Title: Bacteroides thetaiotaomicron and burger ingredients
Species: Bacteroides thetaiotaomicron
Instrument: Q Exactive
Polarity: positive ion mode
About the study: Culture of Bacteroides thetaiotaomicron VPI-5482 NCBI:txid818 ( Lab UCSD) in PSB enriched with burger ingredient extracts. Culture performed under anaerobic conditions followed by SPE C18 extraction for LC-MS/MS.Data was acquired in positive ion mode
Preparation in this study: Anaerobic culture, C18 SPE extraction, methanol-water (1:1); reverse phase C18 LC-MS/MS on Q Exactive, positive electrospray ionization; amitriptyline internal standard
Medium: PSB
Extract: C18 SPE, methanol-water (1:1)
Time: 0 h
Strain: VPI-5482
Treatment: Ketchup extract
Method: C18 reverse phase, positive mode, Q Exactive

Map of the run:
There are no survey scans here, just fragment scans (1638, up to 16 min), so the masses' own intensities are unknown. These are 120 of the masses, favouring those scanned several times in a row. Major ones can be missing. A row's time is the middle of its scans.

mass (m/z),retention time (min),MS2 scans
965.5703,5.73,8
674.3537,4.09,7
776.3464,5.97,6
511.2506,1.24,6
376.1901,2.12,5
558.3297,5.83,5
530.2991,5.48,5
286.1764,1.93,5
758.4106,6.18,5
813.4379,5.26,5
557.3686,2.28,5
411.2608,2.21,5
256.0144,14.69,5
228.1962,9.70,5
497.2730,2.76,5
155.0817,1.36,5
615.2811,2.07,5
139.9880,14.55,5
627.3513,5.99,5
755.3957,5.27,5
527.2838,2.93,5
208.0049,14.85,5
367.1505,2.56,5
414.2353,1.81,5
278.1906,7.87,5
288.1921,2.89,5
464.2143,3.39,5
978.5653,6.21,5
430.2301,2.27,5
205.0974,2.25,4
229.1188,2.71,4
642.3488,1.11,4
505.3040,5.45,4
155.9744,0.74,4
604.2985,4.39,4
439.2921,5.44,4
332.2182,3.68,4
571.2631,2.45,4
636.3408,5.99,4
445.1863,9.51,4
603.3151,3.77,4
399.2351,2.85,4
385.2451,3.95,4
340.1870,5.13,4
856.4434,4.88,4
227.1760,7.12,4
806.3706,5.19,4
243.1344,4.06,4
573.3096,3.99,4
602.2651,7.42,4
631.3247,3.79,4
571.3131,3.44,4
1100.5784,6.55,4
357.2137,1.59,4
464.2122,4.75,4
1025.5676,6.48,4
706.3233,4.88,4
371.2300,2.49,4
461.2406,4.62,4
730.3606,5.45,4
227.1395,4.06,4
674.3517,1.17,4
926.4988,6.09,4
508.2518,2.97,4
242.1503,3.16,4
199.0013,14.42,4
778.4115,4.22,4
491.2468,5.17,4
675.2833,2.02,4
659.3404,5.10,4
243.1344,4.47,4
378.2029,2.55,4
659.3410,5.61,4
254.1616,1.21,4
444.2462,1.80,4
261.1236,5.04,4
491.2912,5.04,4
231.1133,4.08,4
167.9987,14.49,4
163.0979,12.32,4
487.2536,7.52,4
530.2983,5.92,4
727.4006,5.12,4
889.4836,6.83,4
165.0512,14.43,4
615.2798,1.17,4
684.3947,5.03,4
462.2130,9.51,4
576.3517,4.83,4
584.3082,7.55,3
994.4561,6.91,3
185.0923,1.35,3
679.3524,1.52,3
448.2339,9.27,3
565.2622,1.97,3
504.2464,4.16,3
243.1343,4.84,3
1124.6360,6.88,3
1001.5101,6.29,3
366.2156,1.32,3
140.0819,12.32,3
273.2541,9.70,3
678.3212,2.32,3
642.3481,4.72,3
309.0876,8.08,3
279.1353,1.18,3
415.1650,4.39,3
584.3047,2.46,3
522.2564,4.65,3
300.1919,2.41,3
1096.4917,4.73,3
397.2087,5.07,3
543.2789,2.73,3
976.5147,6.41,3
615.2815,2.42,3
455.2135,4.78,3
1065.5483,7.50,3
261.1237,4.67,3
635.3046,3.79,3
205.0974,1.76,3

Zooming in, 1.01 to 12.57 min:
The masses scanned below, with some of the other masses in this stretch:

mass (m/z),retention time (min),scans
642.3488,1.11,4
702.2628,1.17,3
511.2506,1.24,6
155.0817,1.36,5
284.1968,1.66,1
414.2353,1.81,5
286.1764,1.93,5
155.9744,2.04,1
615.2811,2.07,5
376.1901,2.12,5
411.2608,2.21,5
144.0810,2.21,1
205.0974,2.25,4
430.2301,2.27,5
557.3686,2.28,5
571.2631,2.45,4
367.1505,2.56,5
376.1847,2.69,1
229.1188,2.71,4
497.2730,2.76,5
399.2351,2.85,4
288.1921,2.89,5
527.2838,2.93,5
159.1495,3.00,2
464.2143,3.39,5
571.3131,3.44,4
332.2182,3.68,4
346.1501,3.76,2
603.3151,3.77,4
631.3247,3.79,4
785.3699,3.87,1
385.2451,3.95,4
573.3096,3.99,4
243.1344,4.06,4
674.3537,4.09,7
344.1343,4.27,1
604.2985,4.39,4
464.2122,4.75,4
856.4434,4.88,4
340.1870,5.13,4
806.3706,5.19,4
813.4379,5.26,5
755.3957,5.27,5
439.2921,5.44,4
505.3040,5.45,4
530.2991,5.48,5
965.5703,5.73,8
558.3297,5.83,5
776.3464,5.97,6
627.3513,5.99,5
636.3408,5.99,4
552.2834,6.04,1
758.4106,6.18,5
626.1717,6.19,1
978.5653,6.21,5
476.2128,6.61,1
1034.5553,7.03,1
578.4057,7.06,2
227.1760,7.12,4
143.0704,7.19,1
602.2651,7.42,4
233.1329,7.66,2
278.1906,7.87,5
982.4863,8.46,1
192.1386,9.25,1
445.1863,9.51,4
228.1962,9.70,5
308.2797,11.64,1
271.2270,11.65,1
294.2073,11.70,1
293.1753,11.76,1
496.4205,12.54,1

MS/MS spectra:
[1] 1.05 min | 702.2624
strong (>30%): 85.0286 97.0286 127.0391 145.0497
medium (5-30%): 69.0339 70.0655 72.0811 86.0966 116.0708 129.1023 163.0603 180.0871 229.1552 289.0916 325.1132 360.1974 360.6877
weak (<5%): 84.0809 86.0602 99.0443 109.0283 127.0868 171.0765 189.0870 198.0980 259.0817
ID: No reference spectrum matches. Ranked ion formulas (unconfirmed): C31H44NO17+, score 0.74. Assuming C31H44NO17+: fragment formulas: 360.1974 C24H26NO2+, 325.1132 C12H21O10+, 289.0916 C12H17O8+, 198.0980 C6H16NO6+, 180.0871 C6H14NO5+, 163.0603 C6H11O5+, 145.0497 C6H9O4+, 127.0391 C6H7O3+, 99.0443 C5H7O2+, 97.0286 C5H5O2+, 85.0286 C4H5O2+, 69.0339 C4H5O+.

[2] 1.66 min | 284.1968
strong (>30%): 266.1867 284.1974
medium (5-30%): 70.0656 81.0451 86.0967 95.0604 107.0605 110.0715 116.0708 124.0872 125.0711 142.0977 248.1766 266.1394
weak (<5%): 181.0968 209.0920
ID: C14H26N3O3+; most likely C14H25N3O3 as [M+H]+. No structure assigned. (p = 0.95).
Structure candidates for C14H25N3O3 [M+H]+, most likely first:
7% CCCCCC(O)CC(=O)NC(CO)Cc1cnc[nH]1 (in silico)
3% CCC(O)CCCCC(=O)NC(CO)Cc1cnc[nH]1 (in silico)
3% O=C(CCCCCCCO)NC(CO)Cc1cnc[nH]1 (in silico)
87% something else
Fragment ions:
284.1974 = precursor
266.1867 = C14H24N3O2+ (H2O lost)
248.1766 = C14H22N3O+ (2 H2O lost)
181.0968 = C9H13N2O2+ (C5H13NO lost)
142.0977 = C6H12N3O+ (C8H14O2 lost)
125.0711 = C6H9N2O+ (C8H17NO2 lost)
124.0872 = C6H10N3+ (C8H16O3 lost)
116.0708 = C5H10NO2+ (C9H16N2O lost)
110.0715 = C5H8N3+ (C9H18O3 lost)
107.0605 = C6H7N2+ (C8H19NO3 lost)
95.0604 = C5H7N2+ (C9H19NO3 lost)
86.0967 = C5H12N+ (C9H14N2O3 lost)
81.0451 = C4H5N2+
70.0656 = C4H8N+

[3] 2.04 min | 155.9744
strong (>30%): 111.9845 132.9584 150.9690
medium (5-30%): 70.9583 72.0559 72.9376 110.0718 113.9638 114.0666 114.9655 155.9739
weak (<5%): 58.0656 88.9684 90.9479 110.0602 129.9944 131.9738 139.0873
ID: Reads as inorganic or metal-containing ion. (p = 0.80)

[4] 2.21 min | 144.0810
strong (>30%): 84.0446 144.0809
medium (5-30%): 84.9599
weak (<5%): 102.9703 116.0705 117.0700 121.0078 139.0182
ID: Ion formula probably C10H10N+. Possibly formed in the source.

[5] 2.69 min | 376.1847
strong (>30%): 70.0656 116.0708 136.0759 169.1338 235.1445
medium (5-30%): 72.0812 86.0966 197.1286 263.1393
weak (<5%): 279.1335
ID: The ion is C17H27N3NaO5+. This ion alone may not settle the call. (p = 0.97).
Fragment ions:
263.1393 = C14H19N2O3+ (C3H8NNaO2 lost)
235.1445 = C13H19N2O2+ (C4H8NNaO3 lost)
197.1286 = C10H17N2O2+ (C7H10NNaO3 lost)
169.1338 = C9H17N2O+
136.0759 = C8H10NO+
116.0708 = C5H10NO2+
86.0966 = C5H12N+
72.0812 = C4H10N+
70.0656 = C4H8N+

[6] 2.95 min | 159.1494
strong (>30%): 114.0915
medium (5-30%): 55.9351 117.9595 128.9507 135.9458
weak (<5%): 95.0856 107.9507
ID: C8H19N2O+; most likely C8H18N2O as [M+H]+. No structure assigned. (p = 0.92).
Fragment ions:
114.0915 = C6H12NO+ (C2H7N lost)

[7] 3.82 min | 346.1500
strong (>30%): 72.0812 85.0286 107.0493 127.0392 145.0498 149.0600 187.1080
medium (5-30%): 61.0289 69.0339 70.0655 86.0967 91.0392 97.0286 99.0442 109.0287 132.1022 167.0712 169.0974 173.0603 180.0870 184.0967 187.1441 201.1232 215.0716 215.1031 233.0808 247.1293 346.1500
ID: The ion is C15H24NO8+. (p = 0.96). Class: Organooxygen compounds.
Fragment ions:
346.1500 = precursor
233.0808 = C13H13O4+
184.0967 = C9H14NO3+ (C6H10O5 lost)
180.0870 = C6H14NO5+ (C9H10O3 lost)
173.0603 = C11H9O2+
167.0712 = C9H11O3+ (C6H13NO5 lost)
149.0600 = C9H9O2+ (C6H15NO6 lost)
145.0498 = C6H9O4+
127.0392 = C6H7O3+
109.0287 = C6H5O2+
107.0493 = C7H7O+
99.0442 = C5H7O2+
97.0286 = C5H5O2+
91.0392 = C3H7O3+
85.0286 = C4H5O2+
69.0339 = C4H5O+
61.0289 = C2H5O2+

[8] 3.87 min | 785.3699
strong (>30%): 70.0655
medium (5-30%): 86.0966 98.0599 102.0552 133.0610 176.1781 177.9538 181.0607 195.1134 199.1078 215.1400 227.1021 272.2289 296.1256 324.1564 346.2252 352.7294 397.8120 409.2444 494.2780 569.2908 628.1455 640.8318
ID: C33H53N8O14+; most likely C33H52N8O14 as [M+H]+. No structure assigned. (p = 0.94). Class: Polypeptides.
Structure candidates for C33H52N8O14 [M+H]+, most likely first:
10% CC(C)CC(NC(=O)C(CCC(=O)O)NC(=O)C1CCCN1C(=O)C1CCCN1C(=O)C(CO)NC(=O)C(N)CCC(=O)O)C(=O)NC(CC(N)=O)C(=O)O (in silico)
4% CCC(C)C(NC(=O)C(CCC(=O)O)NC(=O)C1CCCN1C(=O)C1CCCN1C(=O)C(CO)NC(=O)C(N)CCC(=O)O)C(=O)NC(CC(N)=O)C(=O)O (in silico)
86% something else
Fragment ions:
346.2252 = C18H28N5O2+
227.1021 = C10H15N2O4+
215.1400 = C10H19N2O3+
199.1078 = C9H15N2O3+
195.1134 = C10H15N2O2+
181.0607 = C8H9N2O3+
133.0610 = C4H9N2O3+
102.0552 = C4H8NO2+
98.0599 = C5H8NO+
86.0966 = C5H12N+
70.0655 = C4H8N+

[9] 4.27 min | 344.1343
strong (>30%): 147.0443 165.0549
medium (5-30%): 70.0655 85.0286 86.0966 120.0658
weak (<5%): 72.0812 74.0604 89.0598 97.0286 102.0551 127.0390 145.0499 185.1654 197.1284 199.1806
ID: The ion is C15H22NO8+. (p = 1.00). Class: Organooxygen compounds.
Fragment ions:
165.0549 = C9H9O3+ (C6H13NO5 lost)
147.0443 = C9H7O2+ (C6H15NO6 lost)
145.0499 = C6H9O4+ (C9H13NO4 lost)
85.0286 = C4H5O2+

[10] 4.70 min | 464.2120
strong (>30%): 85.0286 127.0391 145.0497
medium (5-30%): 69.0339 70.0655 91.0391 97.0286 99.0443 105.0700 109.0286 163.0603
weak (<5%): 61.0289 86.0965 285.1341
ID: The ion is C20H34NO11+. (p = 1.00). Class: Organooxygen compounds.
Fragment ions:
163.0603 = C6H11O5+
145.0497 = C6H9O4+
127.0391 = C6H7O3+
109.0286 = C6H5O2+
105.0700 = C8H9+
99.0443 = C5H7O2+
97.0286 = C5H5O2+
91.0391 = C3H7O3+
85.0286 = C4H5O2+
69.0339 = C4H5O+
61.0289 = C2H5O2+

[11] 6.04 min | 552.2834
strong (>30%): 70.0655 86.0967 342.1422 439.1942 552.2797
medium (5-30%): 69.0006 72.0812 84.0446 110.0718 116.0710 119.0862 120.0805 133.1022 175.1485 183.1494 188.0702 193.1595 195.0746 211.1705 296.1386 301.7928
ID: C27H39N5NaO6+; most likely C27H39N5O6 as [M+Na]+. No structure assigned. (p = 0.94).
Structure candidates for C27H39N5O6 [M+Na]+, most likely first:
7% CCC(C)C(NC(=O)C1CCCN1C(=O)C(Cc1ccccc1)NC(=O)CNC(=O)C1CCCN1)C(=O)O (in silico)
4% CCC(C)C(NC(=O)C1CCCN1C(=O)C(Cc1ccccc1)NC(=O)C1CCCN1C(=O)CN)C(=O)O
3% CC(C)CC(NC(=O)C1CCCN1C(=O)C(Cc1ccccc1)NC(=O)CNC(=O)C1CCCN1)C(=O)O (in silico)
86% something else
Fragment ions:
552.2797 = precursor
439.1942 = C21H28N4NaO5+ (C6H11NO lost)
211.1705 = C13H23O2+
195.0746 = C7H12N2NaO3+
193.1595 = C13H21O+
188.0702 = C11H10NO2+
183.1494 = C10H19N2O+
175.1485 = C13H19+
133.1022 = C10H13+
120.0805 = C8H10N+
119.0862 = C9H11+
116.0710 = C5H10NO2+
110.0718 = C5H8N3+
86.0967 = C5H12N+
84.0446 = C4H6NO+
72.0812 = C4H10N+
70.0655 = C4H8N+

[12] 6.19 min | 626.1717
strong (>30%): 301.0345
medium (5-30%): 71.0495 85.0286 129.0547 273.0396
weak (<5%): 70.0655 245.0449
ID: C27H32NO16+; most likely C27H28O16 as [M+NH4]+. No structure assigned. (p = 0.96).
Fragment ions:
301.0345 = C15H9O7+
273.0396 = C14H9O6+
245.0449 = C13H9O5+
129.0547 = C6H9O3+
85.0286 = C4H5O2+
71.0495 = C4H7O+

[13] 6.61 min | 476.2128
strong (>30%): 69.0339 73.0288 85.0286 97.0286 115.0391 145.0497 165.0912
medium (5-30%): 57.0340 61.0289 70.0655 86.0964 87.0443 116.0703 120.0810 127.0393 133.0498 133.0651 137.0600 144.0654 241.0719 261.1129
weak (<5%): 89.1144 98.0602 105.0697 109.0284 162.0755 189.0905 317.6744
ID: The ion is C21H34NO11+. (p = 1.00). Class: Organooxygen compounds.
Fragment ions:
261.1129 = C15H17O4+
241.0719 = C11H13O6+
189.0905 = C12H13O2+
165.0912 = C10H13O2+
162.0755 = C6H12NO4+
145.0497 = C6H9O4+
137.0600 = C8H9O2+
133.0651 = C9H9O+
133.0498 = C5H9O4+
127.0393 = C6H7O3+
115.0391 = C5H7O3+
109.0284 = C6H5O2+
105.0697 = C8H9+
97.0286 = C5H5O2+
87.0443 = C4H7O2+
85.0286 = C4H5O2+
73.0288 = C3H5O2+
69.0339 = C4H5O+
61.0289 = C2H5O2+
57.0340 = C3H5O+

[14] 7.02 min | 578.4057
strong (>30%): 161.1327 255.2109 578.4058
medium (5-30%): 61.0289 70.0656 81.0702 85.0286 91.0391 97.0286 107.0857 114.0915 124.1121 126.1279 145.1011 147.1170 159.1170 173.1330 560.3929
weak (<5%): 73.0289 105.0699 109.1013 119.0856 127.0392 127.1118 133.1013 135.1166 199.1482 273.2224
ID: C33H56NO7+; most likely C33H55NO7 as [M+H]+. No structure assigned. (p = 0.98). Class: Steroids and steroid derivatives.
Structure candidates for C33H55NO7 [M+H]+, most likely first:
46% CC1CCC2(NC1)OC1CC3C4CCC5CC(OC6OC(CO)C(O)C(O)C6O)CCC5(C)C4CCC3(C)C1C2C
54% something else
Fragment ions:
578.4058 = precursor
560.3929 = C33H54NO6+ (H2O lost)
273.2224 = C19H29O+
255.2109 = C19H27+
199.1482 = C15H19+
173.1330 = C13H17+
161.1327 = C12H17+
159.1170 = C12H15+
147.1170 = C11H15+
145.1011 = C11H13+
135.1166 = C10H15+
133.1013 = C10H13+
127.1118 = C8H15O+
127.0392 = C6H7O3+
126.1279 = C8H16N+
124.1121 = C8H14N+
119.0856 = C9H11+
114.0915 = C6H12NO+
109.1013 = C8H13+
107.0857 = C8H11+
105.0699 = C8H9+
97.0286 = C5H5O2+
91.0391 = C3H7O3+
85.0286 = C4H5O2+
81.0702 = C6H9+
73.0289 = C3H5O2+
70.0656 = C4H8N+
61.0289 = C2H5O2+

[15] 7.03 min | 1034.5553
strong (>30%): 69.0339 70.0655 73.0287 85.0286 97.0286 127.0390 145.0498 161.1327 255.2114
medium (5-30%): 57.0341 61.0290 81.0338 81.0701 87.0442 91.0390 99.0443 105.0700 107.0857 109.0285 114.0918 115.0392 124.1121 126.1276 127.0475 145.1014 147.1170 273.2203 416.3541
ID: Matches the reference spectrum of Tomatine. Formula C50H83NO21, ion [M+H]+, structure CC1CCC2(NC1)OC1CC3C4CCC5CC(OC6OC(CO)C(OC7OC(CO)C(O)C(OC8OCC(O)C(O)C8O)C7OC7OC(CO)C(O)C(O)C7O)C(O)C6O)CCC5(C)C4CCC3(C)C1C2C. No standard was run, so an isomer is possible. Class: Lipids and lipid-like molecules > Steroids and steroid derivatives.
Fragment ions:
255.2114 = C19H27+
161.1327 = C12H17+
147.1170 = C11H15+
145.1014 = C11H13+
145.0498 = C6H9O4+
127.0390 = C6H7O3+
126.1276 = C8H16N+
124.1121 = C8H14N+
115.0392 = C5H7O3+
114.0918 = C6H12NO+
109.0285 = C6H5O2+
107.0857 = C8H11+
105.0700 = C8H9+
99.0443 = C5H7O2+
97.0286 = C5H5O2+
91.0390 = C3H7O3+
87.0442 = C4H7O2+
85.0286 = C4H5O2+
81.0701 = C6H9+
81.0338 = C5H5O+
73.0287 = C3H5O2+
70.0655 = C4H8N+
69.0339 = C4H5O+
61.0290 = C2H5O2+
57.0341 = C3H5O+

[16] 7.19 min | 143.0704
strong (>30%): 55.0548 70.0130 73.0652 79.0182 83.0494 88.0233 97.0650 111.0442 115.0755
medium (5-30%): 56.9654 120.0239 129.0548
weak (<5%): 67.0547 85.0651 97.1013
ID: The ion is C7H11O3+. Possibly formed in the source. (p = 1.00).
Fragment ions:
129.0548 = C6H9O3+ (CH2 lost)
115.0755 = C6H11O2+ (CO lost)
111.0442 = C6H7O2+ (CH4O lost)
97.0650 = C6H9O+ (CH2O2 lost)
83.0494 = C5H7O+ (C2H4O2 lost)
79.0182 = C5H3O+
73.0652 = C4H9O+ (C3H2O2 lost)
55.0548 = C4H7+ (C3H4O3 lost)

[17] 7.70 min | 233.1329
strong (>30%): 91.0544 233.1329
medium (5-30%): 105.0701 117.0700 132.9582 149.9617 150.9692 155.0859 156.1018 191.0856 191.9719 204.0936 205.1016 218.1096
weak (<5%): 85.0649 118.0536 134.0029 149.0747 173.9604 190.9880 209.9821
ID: The ion is C18H17+. (p = 1.00).
Structure candidates for C18H18O [M+H-H2O]+, most likely first:
10% CC(C)(O)C1c2ccccc2C=Cc2ccccc21
5% CC(O)C=C1c2ccccc2CCc2ccccc21 (in silico)
5% 1'-methylspiro[1,3-dihydroindene-2,2'-3H-indene]-1'-ol, CC1(O)c2ccccc2CC12Cc1ccccc1C2
4% CC1c2ccccc2C=Cc2ccccc2C1(C)O
3% CC1(O)CCC2c3ccccc3C1c1ccccc12
73% something else
Fragment ions:
233.1329 = precursor
218.1096 = C17H14+•
205.1016 = C16H13+ (C2H4 lost)
204.0936 = C16H12+•
191.0856 = C15H11+ (C3H6 lost)
155.0859 = C12H11+ (C6H6 lost)
117.0700 = C9H9+ (C9H8 lost)
105.0701 = C8H9+ (C10H8 lost)
91.0544 = C7H7+ (C11H10 lost)

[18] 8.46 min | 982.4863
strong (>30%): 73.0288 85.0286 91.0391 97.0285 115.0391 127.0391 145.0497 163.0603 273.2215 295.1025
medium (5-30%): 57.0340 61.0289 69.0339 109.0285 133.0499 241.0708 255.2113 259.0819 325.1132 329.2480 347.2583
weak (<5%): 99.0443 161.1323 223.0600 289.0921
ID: C45H76NO22+; most likely C45H72O22 as [M+NH4]+. No structure assigned. (p = 0.95).
Fragment ions:
347.2583 = C22H35O3+
329.2480 = C22H33O2+
325.1132 = C12H21O10+
295.1025 = C11H19O9+
273.2215 = C19H29O+
259.0819 = C11H15O7+
255.2113 = C19H27+
241.0708 = C11H13O6+
163.0603 = C6H11O5+
145.0497 = C6H9O4+
133.0499 = C5H9O4+
127.0391 = C6H7O3+
115.0391 = C5H7O3+
109.0285 = C6H5O2+
97.0285 = C5H5O2+
91.0391 = C3H7O3+
85.0286 = C4H5O2+
73.0288 = C3H5O2+
69.0339 = C4H5O+
61.0289 = C2H5O2+
57.0340 = C3H5O+

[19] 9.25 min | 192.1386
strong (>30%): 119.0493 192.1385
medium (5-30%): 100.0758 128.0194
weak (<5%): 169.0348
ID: The ion is C12H18NO+. (p = 1.00). Class: Benzene and substituted derivatives.
Fragment ions:
192.1385 = precursor
119.0493 = C8H7O+ (C4H11N lost)
100.0758 = C5H10NO+ (C7H8 lost)

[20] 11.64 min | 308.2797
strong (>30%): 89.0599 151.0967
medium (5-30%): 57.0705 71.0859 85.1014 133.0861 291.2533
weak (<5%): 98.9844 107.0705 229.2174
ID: C16H38NO4+; most likely C16H34O4 as [M+NH4]+. No structure assigned. (p = 0.97). Class: Organooxygen compounds.
Structure candidates for C16H34O4 [M+NH4]+, most likely first:
49% 2-[2-(2-decoxyethoxy)ethoxy]ethanol, CCCCCCCCCCOCCOCCOCCO
14% 2-[2-[2-(8-methylnonoxy)ethoxy]ethoxy]ethanol, CC(C)CCCCCCCOCCOCCOCCO
6% 2-[2-[2-(3-methylnonoxy)ethoxy]ethoxy]ethanol, CCCCCCC(C)CCOCCOCCOCCO
4% 2-[2-[2-(7-methylnonoxy)ethoxy]ethoxy]ethanol, CCC(C)CCCCCCOCCOCCOCCO
27% something else
Fragment ions:
291.2533 = C16H35O4+ (NH3 lost)
151.0967 = C6H15O4+ (C10H23N lost)
85.1014 = C6H13+
71.0859 = C5H11+
57.0705 = C4H9+

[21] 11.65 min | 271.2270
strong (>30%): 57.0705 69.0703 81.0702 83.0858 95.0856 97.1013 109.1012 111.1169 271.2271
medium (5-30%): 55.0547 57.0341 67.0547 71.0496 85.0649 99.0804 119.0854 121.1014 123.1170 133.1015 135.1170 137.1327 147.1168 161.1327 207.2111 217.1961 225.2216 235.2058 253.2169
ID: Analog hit: FA 16:1 | [M+H-H2O]+ | delta +34.0055 | +H2O2. (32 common, 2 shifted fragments) Ion formula C16H31O3+. Reads as two hydroxyls across a double bond. The scaffold is a hypothesis.
Fragment ions:
271.2271 = precursor
253.2169 = C16H29O2+ (H2O lost)
137.1327 = C10H17+ (C6H14O3 lost)
135.1170 = C10H15+
133.1015 = C10H13+
123.1170 = C9H15+ (C7H16O3 lost)
121.1014 = C9H13+
119.0854 = C9H11+
111.1169 = C8H15+ (C8H16O3 lost)
109.1012 = C8H13+ (C8H18O3 lost)
99.0804 = C6H11O+ (C10H20O2 lost)
97.1013 = C7H13+ (C9H18O3 lost)
95.0856 = C7H11+ (C9H20O3 lost)
85.0649 = C5H9O+ (C11H22O2 lost)
83.0858 = C6H11+ (C10H20O3 lost)
81.0702 = C6H9+ (C10H22O3 lost)
71.0496 = C4H7O+
69.0703 = C5H9+
67.0547 = C5H7+
57.0705 = C4H9+
57.0341 = C3H5O+
55.0547 = C4H7+

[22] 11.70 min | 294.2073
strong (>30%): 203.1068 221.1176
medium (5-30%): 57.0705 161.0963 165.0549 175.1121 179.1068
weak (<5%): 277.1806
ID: The ion is C17H28NO3+. (p = 1.00). Class: Benzene and substituted derivatives.
Fragment ions:
221.1176 = C13H17O3+ (C4H11N lost)
179.1068 = C11H15O2+ (C6H13NO lost)
175.1121 = C12H15O+ (C5H13NO2 lost)
165.0549 = C9H9O3+ (C8H19N lost)
161.0963 = C11H13O+ (C6H15NO2 lost)
57.0705 = C4H9+

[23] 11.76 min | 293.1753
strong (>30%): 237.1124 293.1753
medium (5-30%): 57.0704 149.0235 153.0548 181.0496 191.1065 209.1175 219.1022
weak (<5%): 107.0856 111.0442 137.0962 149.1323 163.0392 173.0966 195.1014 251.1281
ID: The ion is C17H25O4+. (p = 0.99).
Fragment ions:
293.1753 = precursor
251.1281 = C14H19O4+ (C3H6 lost)
237.1124 = C13H17O4+ (C4H8 lost)
219.1022 = C13H15O3+ (C4H10O lost)
209.1175 = C12H17O3+ (C5H8O lost)
195.1014 = C11H15O3+ (C6H10O lost)
191.1065 = C12H15O2+ (C5H10O2 lost)
181.0496 = C9H9O4+ (C8H16 lost)
153.0548 = C8H9O3+ (C9H16O lost)
149.0235 = C8H5O3+ (C9H20O lost)
111.0442 = C6H7O2+ (C11H18O2 lost)
57.0704 = C4H9+

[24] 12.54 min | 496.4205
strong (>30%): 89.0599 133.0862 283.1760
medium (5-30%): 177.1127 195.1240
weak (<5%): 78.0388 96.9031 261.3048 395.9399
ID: C26H58NO7+; most likely C26H54O7 as [M+NH4]+. No structure assigned. (p = 0.92). Class: Organooxygen compounds.
Fragment ions:
283.1760 = C12H27O7+

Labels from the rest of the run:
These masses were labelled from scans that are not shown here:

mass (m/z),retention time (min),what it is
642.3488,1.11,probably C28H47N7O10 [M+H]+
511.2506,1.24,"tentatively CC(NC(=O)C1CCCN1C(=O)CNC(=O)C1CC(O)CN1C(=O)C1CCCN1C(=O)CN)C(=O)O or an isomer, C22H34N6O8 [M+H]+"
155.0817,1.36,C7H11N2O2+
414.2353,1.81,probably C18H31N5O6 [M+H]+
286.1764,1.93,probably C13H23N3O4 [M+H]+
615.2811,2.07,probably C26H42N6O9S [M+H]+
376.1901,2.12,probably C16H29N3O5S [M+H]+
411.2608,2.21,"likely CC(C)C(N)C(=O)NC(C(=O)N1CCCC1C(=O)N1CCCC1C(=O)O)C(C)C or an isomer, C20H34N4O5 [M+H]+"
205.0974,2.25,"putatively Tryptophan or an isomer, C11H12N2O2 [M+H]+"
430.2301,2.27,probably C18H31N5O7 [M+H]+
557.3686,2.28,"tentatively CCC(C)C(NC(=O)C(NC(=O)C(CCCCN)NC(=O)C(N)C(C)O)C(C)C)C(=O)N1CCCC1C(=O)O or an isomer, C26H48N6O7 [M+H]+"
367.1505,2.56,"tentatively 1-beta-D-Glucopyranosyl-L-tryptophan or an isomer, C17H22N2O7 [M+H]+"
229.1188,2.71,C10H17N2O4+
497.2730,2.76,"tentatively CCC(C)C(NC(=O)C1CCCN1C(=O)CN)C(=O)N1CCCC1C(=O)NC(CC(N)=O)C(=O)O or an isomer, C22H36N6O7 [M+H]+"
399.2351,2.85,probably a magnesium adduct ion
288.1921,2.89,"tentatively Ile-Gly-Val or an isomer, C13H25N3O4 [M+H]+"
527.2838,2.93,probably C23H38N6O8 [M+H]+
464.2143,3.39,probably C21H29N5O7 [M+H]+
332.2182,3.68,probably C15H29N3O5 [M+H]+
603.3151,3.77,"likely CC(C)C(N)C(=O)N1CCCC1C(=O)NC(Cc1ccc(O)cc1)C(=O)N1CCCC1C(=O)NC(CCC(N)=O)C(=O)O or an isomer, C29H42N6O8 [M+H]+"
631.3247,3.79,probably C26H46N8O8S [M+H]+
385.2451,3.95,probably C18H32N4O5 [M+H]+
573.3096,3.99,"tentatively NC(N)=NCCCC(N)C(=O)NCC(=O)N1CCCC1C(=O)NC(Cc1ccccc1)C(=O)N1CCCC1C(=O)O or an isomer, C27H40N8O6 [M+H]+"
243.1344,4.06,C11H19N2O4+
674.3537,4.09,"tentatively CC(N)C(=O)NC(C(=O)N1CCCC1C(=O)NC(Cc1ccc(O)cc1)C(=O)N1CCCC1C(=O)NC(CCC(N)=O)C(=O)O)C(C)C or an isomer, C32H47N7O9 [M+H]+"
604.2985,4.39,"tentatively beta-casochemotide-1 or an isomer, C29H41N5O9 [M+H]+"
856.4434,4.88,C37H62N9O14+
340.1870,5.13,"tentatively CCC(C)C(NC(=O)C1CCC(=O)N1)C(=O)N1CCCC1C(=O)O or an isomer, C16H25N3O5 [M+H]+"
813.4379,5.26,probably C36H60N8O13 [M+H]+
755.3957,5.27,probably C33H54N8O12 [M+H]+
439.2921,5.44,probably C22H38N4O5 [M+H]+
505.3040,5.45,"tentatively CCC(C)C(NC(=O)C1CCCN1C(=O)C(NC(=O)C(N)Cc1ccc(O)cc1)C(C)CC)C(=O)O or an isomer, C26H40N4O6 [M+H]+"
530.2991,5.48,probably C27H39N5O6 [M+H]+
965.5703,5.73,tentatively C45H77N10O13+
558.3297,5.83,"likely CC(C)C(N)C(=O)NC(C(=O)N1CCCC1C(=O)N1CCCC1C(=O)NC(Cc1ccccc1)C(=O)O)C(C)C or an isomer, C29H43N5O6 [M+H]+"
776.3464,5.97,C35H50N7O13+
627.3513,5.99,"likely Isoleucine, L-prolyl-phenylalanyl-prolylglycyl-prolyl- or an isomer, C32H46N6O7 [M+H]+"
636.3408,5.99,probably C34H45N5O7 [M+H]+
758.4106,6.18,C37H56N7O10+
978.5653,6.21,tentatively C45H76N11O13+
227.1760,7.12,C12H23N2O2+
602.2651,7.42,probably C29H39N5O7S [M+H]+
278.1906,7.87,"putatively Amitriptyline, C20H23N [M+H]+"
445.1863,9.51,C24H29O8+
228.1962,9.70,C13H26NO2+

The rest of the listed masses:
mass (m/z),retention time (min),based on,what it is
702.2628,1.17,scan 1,unknown
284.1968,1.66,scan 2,probably C14H25N3O3 [M+H]+
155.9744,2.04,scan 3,probably an inorganic or metal-containing ion
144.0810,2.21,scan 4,tentatively C10H10N+
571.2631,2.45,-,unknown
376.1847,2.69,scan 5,probably C17H27N3NaO5+
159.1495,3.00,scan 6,probably C8H18N2O [M+H]+
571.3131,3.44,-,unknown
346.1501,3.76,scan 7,C15H24NO8+
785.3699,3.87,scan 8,probably C33H52N8O14 [M+H]+
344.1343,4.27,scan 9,C15H22NO8+
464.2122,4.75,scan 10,C20H34NO11+
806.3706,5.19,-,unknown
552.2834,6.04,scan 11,probably C27H39N5O6 [M+Na]+
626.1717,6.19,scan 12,probably C27H28O16 [M+NH4]+
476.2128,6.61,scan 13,C21H34NO11+
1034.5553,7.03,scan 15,"putatively Tomatine or an isomer, C50H83NO21 [M+H]+"
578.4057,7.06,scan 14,probably C33H55NO7 [M+H]+
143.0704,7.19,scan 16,C7H11O3+
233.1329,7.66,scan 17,C18H17+
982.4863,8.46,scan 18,probably C45H72O22 [M+NH4]+
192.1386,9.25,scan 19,C12H18NO+
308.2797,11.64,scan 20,"probably C16H34O4 [M+NH4]+, in a PEG-type series, so probably a contaminant"
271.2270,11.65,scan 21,C16H31O3+
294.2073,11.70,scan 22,C17H28NO3+
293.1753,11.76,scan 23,C17H25O4+
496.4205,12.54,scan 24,probably C26H54O7 [M+NH4]+